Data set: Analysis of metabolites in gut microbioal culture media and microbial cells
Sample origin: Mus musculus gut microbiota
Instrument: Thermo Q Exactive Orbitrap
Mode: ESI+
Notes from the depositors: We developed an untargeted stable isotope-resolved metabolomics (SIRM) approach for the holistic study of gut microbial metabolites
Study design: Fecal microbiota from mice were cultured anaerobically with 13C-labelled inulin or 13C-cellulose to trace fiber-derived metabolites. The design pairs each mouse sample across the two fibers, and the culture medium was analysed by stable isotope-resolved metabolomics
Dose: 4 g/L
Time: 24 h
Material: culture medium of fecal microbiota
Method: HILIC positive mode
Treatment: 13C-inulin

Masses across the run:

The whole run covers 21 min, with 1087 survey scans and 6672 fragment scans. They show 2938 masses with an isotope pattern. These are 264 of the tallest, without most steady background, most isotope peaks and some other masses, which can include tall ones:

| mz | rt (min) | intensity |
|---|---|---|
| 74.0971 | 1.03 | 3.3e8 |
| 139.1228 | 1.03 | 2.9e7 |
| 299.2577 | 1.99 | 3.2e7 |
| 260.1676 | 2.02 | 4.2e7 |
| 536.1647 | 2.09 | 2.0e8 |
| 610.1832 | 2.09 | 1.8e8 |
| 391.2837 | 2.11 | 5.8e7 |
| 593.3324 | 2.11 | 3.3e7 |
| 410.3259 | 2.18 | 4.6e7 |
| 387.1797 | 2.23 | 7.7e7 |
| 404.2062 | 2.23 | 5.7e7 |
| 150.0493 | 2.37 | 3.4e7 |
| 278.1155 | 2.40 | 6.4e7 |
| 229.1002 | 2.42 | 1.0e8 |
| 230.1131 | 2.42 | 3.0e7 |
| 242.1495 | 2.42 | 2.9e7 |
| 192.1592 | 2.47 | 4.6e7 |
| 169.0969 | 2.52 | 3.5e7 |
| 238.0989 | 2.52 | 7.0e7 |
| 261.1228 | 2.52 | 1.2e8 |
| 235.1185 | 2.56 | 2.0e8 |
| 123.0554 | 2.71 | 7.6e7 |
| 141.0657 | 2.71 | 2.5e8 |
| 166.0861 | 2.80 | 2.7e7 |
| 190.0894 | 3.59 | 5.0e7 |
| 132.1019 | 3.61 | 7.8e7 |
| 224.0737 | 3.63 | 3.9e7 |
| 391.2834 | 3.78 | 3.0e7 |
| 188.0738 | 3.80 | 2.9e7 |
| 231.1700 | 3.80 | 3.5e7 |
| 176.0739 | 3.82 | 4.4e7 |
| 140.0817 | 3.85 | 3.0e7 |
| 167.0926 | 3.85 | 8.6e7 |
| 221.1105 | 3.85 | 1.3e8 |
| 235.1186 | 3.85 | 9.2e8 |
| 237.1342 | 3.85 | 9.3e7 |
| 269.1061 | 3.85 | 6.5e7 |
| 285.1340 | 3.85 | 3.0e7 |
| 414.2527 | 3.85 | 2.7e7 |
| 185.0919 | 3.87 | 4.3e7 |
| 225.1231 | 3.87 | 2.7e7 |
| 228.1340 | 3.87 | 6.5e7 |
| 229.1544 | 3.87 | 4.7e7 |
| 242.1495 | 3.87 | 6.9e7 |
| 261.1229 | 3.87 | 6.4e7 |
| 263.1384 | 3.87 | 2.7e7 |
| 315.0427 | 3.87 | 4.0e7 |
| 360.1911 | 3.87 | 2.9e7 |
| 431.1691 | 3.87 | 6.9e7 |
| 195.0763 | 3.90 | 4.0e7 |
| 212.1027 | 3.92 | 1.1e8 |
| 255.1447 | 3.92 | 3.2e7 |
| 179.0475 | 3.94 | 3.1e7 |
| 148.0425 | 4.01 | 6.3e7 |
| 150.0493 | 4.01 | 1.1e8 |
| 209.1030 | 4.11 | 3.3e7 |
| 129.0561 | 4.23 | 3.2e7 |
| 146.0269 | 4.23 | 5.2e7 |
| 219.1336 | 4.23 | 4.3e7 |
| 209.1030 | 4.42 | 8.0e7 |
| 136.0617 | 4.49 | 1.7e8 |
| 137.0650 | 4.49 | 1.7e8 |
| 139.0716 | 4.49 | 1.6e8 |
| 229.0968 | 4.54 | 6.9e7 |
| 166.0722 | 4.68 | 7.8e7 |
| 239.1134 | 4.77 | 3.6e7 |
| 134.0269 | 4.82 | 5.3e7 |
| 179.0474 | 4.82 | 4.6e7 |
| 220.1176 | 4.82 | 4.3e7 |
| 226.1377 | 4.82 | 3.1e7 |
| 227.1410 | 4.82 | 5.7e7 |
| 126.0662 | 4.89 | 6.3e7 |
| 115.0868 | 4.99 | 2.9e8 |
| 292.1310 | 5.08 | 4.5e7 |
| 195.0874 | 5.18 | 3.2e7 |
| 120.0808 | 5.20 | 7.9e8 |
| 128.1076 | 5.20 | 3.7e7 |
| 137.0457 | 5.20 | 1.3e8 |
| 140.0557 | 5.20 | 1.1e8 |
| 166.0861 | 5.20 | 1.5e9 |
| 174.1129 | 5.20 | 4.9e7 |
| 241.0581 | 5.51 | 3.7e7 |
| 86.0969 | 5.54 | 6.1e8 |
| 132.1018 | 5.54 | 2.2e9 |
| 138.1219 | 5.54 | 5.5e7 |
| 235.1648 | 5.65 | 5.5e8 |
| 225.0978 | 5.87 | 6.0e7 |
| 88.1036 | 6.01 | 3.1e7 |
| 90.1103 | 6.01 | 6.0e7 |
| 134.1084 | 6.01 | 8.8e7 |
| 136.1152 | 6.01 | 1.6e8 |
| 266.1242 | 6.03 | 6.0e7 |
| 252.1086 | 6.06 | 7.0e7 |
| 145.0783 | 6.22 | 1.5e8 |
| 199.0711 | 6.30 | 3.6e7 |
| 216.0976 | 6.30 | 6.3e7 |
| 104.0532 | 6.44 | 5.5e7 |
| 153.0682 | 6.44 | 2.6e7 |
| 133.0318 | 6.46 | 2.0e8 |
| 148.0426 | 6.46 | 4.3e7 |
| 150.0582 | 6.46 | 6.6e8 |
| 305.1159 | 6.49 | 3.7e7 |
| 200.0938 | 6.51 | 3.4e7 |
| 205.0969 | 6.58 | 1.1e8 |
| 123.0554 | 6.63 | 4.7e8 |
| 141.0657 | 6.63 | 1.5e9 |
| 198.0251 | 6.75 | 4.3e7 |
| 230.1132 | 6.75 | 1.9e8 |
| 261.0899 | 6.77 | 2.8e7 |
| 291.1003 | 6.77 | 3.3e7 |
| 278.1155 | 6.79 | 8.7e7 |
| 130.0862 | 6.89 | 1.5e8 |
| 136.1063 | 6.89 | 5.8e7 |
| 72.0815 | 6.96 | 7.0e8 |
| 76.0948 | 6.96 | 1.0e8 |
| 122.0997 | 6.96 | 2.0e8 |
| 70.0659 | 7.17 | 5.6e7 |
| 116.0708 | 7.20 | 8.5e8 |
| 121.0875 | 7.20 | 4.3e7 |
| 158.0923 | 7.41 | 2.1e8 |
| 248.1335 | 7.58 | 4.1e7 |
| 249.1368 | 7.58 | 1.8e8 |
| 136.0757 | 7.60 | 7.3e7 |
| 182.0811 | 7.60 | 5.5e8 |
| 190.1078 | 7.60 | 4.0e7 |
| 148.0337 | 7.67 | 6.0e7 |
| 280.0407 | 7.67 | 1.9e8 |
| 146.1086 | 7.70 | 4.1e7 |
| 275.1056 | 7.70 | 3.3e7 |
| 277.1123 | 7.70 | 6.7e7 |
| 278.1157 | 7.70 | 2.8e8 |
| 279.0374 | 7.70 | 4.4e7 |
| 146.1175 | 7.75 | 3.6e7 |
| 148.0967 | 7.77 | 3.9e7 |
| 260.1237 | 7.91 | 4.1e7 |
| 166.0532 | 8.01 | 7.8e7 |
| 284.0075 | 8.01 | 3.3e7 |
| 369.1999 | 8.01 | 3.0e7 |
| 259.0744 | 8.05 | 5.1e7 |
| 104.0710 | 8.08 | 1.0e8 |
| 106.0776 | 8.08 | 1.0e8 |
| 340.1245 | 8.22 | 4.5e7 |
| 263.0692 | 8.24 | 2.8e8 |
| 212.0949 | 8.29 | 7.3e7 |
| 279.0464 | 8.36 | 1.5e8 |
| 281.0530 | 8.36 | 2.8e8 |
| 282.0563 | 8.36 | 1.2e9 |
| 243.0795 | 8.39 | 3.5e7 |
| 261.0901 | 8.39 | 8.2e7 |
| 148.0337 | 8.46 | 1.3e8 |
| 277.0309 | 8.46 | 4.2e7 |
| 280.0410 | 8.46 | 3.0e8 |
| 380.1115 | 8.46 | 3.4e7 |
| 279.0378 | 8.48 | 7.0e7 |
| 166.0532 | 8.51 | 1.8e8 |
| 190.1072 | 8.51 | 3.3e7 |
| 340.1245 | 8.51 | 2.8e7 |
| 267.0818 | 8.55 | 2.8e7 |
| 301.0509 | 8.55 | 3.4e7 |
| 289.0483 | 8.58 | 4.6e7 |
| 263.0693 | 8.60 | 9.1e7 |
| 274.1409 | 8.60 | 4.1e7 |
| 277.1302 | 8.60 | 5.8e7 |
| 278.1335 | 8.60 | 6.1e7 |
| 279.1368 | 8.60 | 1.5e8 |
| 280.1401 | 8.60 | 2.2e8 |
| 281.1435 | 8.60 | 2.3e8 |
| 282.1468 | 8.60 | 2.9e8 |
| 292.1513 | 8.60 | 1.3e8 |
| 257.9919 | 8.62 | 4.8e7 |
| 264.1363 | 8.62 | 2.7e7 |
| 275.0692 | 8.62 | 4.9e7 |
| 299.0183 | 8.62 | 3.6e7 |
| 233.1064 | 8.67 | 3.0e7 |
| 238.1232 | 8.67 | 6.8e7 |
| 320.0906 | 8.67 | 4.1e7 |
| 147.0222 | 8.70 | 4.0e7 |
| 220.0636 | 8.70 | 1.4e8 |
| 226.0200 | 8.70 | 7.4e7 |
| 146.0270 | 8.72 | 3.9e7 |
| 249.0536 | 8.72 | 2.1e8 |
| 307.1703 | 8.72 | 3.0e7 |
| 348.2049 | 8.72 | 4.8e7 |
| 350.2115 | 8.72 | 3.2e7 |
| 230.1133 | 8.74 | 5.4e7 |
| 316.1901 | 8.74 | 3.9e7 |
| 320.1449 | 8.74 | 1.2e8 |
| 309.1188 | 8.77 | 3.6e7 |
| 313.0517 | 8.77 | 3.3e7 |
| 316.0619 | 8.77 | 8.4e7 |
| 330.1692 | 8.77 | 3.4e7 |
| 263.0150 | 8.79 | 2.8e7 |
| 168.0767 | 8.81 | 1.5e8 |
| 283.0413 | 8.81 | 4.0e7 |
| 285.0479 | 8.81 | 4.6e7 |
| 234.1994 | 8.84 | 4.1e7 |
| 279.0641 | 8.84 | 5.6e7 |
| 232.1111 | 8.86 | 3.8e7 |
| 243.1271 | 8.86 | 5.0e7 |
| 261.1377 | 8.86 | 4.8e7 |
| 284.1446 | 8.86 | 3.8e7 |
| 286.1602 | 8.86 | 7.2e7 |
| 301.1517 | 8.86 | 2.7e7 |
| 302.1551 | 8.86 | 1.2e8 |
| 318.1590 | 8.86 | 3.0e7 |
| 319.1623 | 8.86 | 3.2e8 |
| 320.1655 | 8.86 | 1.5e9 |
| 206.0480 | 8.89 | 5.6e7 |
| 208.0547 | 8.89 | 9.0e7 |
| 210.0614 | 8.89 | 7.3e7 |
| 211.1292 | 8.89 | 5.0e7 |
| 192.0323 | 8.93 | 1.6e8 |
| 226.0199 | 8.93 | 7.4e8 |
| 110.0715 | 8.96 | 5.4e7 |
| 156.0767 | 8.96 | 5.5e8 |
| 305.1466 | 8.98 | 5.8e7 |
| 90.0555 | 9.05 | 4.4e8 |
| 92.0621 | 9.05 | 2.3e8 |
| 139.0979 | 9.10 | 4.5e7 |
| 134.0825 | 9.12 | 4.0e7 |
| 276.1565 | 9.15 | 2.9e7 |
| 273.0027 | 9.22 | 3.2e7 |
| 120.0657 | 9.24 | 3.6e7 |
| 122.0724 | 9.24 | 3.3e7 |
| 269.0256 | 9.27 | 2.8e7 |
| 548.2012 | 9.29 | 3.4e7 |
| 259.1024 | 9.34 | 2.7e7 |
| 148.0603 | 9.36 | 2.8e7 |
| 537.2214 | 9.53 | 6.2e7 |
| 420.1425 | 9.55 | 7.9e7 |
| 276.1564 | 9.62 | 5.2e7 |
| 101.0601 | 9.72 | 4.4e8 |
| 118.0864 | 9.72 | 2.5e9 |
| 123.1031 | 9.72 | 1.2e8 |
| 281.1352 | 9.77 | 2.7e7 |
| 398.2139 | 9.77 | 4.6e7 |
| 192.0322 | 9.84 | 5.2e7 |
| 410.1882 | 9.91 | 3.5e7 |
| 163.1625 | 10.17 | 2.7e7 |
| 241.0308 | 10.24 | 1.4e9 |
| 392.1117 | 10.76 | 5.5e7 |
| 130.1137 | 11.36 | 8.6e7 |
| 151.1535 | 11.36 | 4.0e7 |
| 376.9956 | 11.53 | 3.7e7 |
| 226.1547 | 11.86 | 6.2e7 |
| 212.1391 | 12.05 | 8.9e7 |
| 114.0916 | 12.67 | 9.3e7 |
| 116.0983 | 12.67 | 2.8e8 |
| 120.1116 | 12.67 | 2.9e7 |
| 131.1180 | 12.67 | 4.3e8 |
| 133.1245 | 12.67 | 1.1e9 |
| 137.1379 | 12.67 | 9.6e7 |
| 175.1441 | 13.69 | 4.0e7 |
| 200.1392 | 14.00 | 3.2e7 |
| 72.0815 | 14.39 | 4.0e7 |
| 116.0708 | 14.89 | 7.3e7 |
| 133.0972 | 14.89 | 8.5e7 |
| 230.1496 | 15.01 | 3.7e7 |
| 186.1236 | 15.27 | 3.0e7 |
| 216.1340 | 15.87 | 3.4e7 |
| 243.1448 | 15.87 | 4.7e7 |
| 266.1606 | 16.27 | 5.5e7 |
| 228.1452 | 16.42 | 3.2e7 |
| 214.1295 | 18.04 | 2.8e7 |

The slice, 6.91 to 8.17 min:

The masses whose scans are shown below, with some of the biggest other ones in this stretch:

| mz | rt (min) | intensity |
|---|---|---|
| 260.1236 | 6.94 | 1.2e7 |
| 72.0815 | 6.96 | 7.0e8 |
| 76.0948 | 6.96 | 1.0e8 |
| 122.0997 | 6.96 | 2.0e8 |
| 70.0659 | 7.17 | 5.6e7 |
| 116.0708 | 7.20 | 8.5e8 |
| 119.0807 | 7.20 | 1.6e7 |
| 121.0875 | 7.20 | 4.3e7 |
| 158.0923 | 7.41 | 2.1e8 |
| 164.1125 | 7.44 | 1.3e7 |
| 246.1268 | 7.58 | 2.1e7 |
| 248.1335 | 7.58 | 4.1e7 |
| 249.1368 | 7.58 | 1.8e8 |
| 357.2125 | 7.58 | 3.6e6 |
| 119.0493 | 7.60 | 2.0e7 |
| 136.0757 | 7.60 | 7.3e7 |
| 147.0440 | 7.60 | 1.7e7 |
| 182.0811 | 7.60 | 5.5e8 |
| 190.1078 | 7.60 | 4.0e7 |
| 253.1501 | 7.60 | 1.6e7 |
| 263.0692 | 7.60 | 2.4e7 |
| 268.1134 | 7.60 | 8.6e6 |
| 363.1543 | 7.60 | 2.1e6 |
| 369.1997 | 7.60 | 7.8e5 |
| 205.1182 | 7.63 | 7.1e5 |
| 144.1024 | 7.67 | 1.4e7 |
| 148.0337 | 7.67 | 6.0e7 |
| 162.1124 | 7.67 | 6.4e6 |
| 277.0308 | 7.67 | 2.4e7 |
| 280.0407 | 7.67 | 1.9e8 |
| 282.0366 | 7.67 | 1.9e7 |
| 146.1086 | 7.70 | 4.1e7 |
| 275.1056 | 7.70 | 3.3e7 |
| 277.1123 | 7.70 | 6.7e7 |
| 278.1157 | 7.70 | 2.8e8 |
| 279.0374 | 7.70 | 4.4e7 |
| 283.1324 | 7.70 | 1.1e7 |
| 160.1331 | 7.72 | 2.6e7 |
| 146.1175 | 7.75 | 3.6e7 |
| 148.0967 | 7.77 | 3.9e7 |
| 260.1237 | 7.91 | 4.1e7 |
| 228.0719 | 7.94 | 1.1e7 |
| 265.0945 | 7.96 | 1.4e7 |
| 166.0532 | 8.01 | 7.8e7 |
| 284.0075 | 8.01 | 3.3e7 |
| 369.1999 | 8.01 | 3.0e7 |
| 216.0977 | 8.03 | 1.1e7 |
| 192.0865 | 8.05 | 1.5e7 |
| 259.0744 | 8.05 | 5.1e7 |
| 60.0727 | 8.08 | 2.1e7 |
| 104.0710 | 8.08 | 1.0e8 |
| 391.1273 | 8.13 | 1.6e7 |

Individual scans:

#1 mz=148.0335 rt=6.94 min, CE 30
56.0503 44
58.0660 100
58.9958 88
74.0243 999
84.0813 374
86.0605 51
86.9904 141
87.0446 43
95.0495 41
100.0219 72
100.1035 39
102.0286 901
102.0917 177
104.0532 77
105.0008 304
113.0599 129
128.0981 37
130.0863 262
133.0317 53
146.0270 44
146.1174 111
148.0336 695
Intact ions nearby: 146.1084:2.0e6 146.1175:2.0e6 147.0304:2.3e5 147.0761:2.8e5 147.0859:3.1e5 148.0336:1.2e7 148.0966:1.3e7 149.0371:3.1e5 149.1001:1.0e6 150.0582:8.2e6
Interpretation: Mass differences fit CH2O2 to 102.0286. The spectrum may be mixed.

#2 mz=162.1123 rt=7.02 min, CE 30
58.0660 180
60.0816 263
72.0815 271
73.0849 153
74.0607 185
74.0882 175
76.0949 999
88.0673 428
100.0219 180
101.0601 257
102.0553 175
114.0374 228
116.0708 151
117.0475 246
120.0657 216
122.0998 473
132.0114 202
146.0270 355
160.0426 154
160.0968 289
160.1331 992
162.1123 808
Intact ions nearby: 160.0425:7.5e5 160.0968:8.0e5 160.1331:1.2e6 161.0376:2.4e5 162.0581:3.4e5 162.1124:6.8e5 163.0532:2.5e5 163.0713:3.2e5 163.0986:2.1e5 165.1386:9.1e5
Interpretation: Mass differences fit C3H6 to 120.0657, C2H6O to 116.0708. Fragments with one fitting formula: 120.0657 C4H10NO3+, 101.0601 C5H9O2+, 74.0607 C3H8NO+, 72.0815 C4H10N+, 60.0816 C3H10N+.

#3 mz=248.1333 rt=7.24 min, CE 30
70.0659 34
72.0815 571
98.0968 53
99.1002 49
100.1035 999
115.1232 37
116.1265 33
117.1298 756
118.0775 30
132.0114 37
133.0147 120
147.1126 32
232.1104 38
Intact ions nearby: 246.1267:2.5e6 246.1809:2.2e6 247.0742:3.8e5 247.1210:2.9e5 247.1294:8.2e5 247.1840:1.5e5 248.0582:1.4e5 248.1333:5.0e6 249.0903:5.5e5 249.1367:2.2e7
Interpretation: Fragments with one fitting formula: 98.0968 C6H12N+, 72.0815 C4H10N+.

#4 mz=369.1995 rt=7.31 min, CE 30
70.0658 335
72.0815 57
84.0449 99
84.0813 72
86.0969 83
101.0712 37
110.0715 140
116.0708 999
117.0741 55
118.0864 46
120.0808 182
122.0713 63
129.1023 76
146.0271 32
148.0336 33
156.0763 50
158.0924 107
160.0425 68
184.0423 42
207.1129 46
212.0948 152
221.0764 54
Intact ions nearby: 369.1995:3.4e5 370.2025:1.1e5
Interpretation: Fragments with one fitting formula: 158.0924 C6H12N3O2+, 120.0808 C8H10N+, 116.0708 C5H10NO2+, 110.0715 C5H8N3+, 70.0658 C4H8N+. Often a marker: 120.0808 (phenylalanine immonium), 70.0658 (proline immonium); isomers are possible.

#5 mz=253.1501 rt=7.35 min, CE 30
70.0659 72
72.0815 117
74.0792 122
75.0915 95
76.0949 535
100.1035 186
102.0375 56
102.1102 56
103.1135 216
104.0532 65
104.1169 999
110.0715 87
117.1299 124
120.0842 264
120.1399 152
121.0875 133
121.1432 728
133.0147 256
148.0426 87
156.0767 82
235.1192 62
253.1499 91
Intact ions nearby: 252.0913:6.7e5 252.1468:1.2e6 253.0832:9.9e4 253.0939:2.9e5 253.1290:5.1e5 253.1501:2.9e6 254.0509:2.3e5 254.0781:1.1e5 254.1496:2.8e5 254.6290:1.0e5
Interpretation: Fragments with one fitting formula: 110.0715 C5H8N3+, 75.0915 C3H11N2+, 72.0815 C4H10N+, 70.0659 C4H8N+.

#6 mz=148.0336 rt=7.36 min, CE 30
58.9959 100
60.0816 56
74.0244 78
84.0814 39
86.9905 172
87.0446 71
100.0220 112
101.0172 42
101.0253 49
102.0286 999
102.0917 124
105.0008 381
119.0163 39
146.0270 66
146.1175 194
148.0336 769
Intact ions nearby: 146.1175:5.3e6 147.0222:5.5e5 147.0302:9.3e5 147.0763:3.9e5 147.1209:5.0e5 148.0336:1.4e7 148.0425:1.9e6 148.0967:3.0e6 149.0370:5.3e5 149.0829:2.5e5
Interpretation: Mass differences fit CH2O2 to 102.0286.

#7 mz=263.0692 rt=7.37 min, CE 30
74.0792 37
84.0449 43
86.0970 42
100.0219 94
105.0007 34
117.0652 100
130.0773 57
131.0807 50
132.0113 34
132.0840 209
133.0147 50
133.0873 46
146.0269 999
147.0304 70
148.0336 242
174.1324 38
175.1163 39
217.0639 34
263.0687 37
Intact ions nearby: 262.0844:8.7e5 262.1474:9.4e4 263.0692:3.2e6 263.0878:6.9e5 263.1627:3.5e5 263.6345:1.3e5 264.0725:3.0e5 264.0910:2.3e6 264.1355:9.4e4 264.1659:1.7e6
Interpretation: Formula candidates: C9H15N2O5S+ 0.67. If right, neutral C9H14N2O5S, [M+H]+. Under C9H15N2O5S+: fragments: 146.0269 C5H8NO2S+, 132.0840 C6H14NS+.

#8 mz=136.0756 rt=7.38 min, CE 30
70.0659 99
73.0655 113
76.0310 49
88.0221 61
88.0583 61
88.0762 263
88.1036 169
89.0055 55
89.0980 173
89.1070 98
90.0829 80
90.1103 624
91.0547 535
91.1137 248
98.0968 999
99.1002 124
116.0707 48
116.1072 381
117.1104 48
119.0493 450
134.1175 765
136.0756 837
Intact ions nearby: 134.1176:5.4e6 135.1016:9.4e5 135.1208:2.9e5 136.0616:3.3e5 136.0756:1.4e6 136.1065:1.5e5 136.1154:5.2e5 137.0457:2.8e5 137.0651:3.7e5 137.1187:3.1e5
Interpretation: Fragment formulas: 119.0493 C8H7O+, 91.0547 C7H7+. Ion formula C8H10NO+; adduct and structure open. Some main peaks are unassigned, so the spectrum may be mixed.

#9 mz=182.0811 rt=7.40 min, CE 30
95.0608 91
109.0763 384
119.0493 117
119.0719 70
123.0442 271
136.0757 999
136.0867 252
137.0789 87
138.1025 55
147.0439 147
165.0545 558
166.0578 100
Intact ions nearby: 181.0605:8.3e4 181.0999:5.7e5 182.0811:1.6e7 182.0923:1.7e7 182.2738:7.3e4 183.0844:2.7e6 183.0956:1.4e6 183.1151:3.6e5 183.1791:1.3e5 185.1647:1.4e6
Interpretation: [M+H]+ of C9H11NO3; best candidate, uncertain: Tyrosine, NC(Cc1ccc(O)cc1)C(=O)O. This scan alone may not settle the call. The spectrum may be mixed.
Possible structures for C9H11NO3 [M+H]+ (probability):
0.69 Tyrosine, NC(Cc1ccc(O)cc1)C(=O)O
0.31 other

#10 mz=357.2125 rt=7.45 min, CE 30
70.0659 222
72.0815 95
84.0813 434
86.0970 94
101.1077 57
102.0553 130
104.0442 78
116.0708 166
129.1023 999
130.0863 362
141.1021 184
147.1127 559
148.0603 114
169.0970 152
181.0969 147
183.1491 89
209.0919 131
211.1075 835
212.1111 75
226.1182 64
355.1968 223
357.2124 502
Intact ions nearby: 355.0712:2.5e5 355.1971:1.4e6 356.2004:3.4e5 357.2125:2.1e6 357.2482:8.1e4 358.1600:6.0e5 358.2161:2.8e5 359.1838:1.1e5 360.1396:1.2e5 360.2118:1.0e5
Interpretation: Fragment formulas: 211.1075 C10H15N2O3+, 147.1127 C6H15N2O2+, 129.1023 C6H13N2O+. C16H29N4O5+; most likely C16H28N4O5 as [M+H]+. No structure assigned.

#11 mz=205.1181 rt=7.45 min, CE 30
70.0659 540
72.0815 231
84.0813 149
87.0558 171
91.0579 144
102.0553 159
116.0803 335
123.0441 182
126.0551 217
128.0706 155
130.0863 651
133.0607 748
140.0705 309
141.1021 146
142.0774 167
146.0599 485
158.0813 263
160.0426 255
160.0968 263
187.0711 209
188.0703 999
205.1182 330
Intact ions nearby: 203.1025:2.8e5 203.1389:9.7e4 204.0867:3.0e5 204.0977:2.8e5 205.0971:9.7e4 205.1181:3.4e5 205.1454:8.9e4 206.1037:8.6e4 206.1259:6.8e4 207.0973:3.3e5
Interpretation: C8H17N2O4+; most likely C8H16N2O4 as [M+H]+. No structure assigned. This scan alone may not settle the call.

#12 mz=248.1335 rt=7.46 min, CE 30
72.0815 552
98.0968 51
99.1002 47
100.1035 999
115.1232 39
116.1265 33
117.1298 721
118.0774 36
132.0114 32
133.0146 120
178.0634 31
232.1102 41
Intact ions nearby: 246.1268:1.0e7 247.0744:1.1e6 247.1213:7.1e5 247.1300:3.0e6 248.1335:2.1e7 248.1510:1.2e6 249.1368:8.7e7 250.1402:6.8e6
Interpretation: Fragments with one fitting formula: 98.0968 C6H12N+, 72.0815 C4H10N+.

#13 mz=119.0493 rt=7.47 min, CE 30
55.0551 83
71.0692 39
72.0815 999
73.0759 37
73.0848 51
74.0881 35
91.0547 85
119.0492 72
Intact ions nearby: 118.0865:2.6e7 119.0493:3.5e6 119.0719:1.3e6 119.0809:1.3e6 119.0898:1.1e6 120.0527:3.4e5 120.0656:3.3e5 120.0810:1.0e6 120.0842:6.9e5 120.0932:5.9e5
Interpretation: Ion formula probably C8H7O+. Some main peaks are unassigned, so the spectrum may be mixed. The spectrum may be mixed.

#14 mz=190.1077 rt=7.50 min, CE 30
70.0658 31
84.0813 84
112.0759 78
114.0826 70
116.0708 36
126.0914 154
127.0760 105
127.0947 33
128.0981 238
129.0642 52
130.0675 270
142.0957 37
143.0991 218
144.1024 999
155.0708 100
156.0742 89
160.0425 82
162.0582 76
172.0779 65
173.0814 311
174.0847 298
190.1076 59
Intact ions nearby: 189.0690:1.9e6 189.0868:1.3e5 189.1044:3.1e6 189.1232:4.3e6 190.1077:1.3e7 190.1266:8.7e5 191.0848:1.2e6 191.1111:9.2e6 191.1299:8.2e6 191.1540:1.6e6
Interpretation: Mass differences fit NH3 to 173.0814, CH2O2 to 144.1024, CH2O2 + H2O to 126.0914. Fragments with one fitting formula: 144.1024 C7H14NO2+, 127.0760 C7H11O2+, 112.0759 C6H10NO+, 84.0813 C5H10N+.

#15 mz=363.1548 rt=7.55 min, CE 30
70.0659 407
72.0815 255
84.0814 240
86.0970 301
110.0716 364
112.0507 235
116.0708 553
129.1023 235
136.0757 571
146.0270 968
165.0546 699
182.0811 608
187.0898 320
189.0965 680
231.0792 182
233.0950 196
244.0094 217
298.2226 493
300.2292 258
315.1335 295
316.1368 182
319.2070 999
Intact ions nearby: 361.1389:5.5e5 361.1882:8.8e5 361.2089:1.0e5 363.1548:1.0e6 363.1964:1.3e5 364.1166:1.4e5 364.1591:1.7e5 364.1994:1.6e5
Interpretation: Comes out with scan 9, and together they fit one molecule, C9H11NO3, as [M+H]+ there and [2M+H]+ here. So this ion is probably C18H23N2O6+.

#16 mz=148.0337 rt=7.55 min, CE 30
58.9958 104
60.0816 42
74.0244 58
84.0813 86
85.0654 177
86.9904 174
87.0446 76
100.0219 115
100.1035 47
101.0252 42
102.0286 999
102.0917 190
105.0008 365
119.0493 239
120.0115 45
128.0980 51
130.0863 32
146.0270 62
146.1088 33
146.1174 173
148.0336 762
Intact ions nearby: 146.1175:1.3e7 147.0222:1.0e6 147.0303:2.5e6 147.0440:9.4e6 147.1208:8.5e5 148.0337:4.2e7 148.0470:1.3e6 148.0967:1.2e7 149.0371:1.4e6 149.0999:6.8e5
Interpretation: Mass differences fit CH2O2 to 102.0286.

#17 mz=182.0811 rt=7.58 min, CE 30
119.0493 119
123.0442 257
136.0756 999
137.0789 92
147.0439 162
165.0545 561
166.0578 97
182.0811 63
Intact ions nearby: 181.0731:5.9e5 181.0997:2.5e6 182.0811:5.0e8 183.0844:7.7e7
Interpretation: Neutral formula C9H11NO3 ([M+H]+); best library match Tyrosine, SMILES NC(Cc1ccc(O)cc1)C(=O)O. (Carboxylic acids and derivatives)

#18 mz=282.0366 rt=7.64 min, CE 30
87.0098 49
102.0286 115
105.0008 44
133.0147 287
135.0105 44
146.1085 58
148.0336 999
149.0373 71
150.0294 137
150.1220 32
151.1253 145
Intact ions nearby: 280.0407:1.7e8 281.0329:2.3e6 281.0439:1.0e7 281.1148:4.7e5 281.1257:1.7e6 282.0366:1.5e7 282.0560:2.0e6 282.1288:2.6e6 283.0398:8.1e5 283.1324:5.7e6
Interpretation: Formula candidates: C11H12N3O2S2+ 0.54. If right, neutral C11H11N3O2S2, [M+H]+. Under C11H12N3O2S2+: assigned product ions: 150.0294 C6H4N3O2+, 133.0147 C5H9S2+, 105.0008 C3H5O2S+.

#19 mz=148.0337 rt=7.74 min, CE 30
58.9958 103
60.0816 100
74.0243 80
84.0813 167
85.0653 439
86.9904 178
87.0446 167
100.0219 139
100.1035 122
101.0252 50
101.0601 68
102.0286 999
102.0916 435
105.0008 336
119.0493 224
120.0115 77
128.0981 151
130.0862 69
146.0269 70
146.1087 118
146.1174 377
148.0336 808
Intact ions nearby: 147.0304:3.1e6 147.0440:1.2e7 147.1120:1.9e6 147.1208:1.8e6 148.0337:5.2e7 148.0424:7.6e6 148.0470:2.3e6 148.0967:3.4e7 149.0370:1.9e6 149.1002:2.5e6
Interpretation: Mass differences fit CH2O2 to 102.0286.

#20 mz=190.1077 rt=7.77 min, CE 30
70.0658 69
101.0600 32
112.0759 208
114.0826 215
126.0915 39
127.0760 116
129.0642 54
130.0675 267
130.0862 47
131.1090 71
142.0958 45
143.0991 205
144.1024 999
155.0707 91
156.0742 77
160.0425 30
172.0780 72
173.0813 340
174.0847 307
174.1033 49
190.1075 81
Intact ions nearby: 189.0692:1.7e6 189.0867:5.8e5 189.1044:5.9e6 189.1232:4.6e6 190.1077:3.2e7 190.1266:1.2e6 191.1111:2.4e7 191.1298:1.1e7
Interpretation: Mass differences fit NH3 to 173.0813, CH2O2 to 144.1024. Fragments with one fitting formula: 144.1024 C7H14NO2+, 127.0760 C7H11O2+, 112.0759 C6H10NO+, 70.0658 C4H8N+.

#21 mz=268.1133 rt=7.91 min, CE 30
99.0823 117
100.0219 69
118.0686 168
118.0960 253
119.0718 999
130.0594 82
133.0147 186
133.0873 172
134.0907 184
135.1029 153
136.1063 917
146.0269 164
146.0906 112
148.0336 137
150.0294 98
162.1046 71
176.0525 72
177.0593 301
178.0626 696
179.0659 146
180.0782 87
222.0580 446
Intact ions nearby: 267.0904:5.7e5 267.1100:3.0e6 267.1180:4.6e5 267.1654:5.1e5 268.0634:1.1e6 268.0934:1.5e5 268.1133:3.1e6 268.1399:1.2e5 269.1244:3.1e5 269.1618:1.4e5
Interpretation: Unassigned.

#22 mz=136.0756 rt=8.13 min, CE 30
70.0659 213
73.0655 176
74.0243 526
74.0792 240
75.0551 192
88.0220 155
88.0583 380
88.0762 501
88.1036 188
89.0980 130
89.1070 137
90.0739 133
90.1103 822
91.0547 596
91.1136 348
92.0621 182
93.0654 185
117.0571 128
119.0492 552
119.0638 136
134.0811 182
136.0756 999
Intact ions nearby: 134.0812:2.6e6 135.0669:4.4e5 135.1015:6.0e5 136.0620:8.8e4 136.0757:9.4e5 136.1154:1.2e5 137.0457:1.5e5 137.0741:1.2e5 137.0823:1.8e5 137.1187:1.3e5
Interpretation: This mass peaks at the same time as that of scan 17, whose fragments include this mass, so it may be a piece formed before the scan. Going by this scan only: Fragments: 119.0492 C8H7O+, 91.0547 C7H7+, 70.0659 C4H8N+. Ion formula C8H10NO+; adduct and structure open.

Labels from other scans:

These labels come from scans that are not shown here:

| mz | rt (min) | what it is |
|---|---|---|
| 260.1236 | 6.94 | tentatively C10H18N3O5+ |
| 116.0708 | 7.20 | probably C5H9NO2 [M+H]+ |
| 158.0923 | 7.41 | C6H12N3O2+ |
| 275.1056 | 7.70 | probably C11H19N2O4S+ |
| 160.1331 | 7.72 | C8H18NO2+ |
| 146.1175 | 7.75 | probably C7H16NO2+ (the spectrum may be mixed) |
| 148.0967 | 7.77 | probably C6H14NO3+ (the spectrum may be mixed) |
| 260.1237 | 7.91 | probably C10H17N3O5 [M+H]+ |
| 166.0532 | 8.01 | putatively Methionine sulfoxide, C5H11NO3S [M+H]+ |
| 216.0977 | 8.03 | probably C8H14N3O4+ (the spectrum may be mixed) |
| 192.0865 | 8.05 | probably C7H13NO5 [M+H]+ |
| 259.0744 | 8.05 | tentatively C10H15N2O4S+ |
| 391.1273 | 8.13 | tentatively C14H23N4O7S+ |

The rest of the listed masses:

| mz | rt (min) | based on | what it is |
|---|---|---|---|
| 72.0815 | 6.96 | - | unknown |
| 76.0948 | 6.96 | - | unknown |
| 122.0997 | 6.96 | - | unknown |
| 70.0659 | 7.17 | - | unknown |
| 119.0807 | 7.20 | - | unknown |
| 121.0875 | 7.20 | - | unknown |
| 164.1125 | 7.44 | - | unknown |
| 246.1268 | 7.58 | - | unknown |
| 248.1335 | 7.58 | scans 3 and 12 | unknown |
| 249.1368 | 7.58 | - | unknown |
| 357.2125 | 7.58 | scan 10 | probably C16H28N4O5 [M+H]+ |
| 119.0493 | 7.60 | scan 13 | tentatively C8H7O+ (the spectrum may be mixed) |
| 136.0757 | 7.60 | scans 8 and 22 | probably C8H10NO+ (the spectrum may be mixed) |
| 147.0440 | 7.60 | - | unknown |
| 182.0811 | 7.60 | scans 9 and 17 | putatively Tyrosine, C9H11NO3 [M+H]+ |
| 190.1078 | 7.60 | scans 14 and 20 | unknown |
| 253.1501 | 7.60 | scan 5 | unknown |
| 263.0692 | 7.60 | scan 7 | unknown |
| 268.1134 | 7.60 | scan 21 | unknown |
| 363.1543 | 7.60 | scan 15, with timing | probably [2M+H]+ of the molecule that gives 182.0811 (putatively Tyrosine) |
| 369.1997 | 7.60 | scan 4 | unknown |
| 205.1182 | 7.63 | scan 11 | probably C8H16N2O4 [M+H]+ |
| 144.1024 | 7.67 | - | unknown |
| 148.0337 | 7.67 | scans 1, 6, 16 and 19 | unknown |
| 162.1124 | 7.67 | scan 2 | unknown |
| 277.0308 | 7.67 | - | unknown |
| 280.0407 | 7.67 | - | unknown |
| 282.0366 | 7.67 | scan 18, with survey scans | probably an isotope peak of 280.0407 |
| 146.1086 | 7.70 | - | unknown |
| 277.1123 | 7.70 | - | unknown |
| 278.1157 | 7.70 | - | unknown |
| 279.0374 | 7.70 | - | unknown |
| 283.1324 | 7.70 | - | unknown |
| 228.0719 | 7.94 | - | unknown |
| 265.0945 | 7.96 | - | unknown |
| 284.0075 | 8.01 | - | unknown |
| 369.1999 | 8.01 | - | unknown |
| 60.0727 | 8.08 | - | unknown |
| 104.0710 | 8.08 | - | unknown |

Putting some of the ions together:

- At 7.60 min, 2 masses probably come from one molecule, putatively Tyrosine (C9H11NO3): 182.0811 [M+H]+ and 363.1543 [2M+H]+.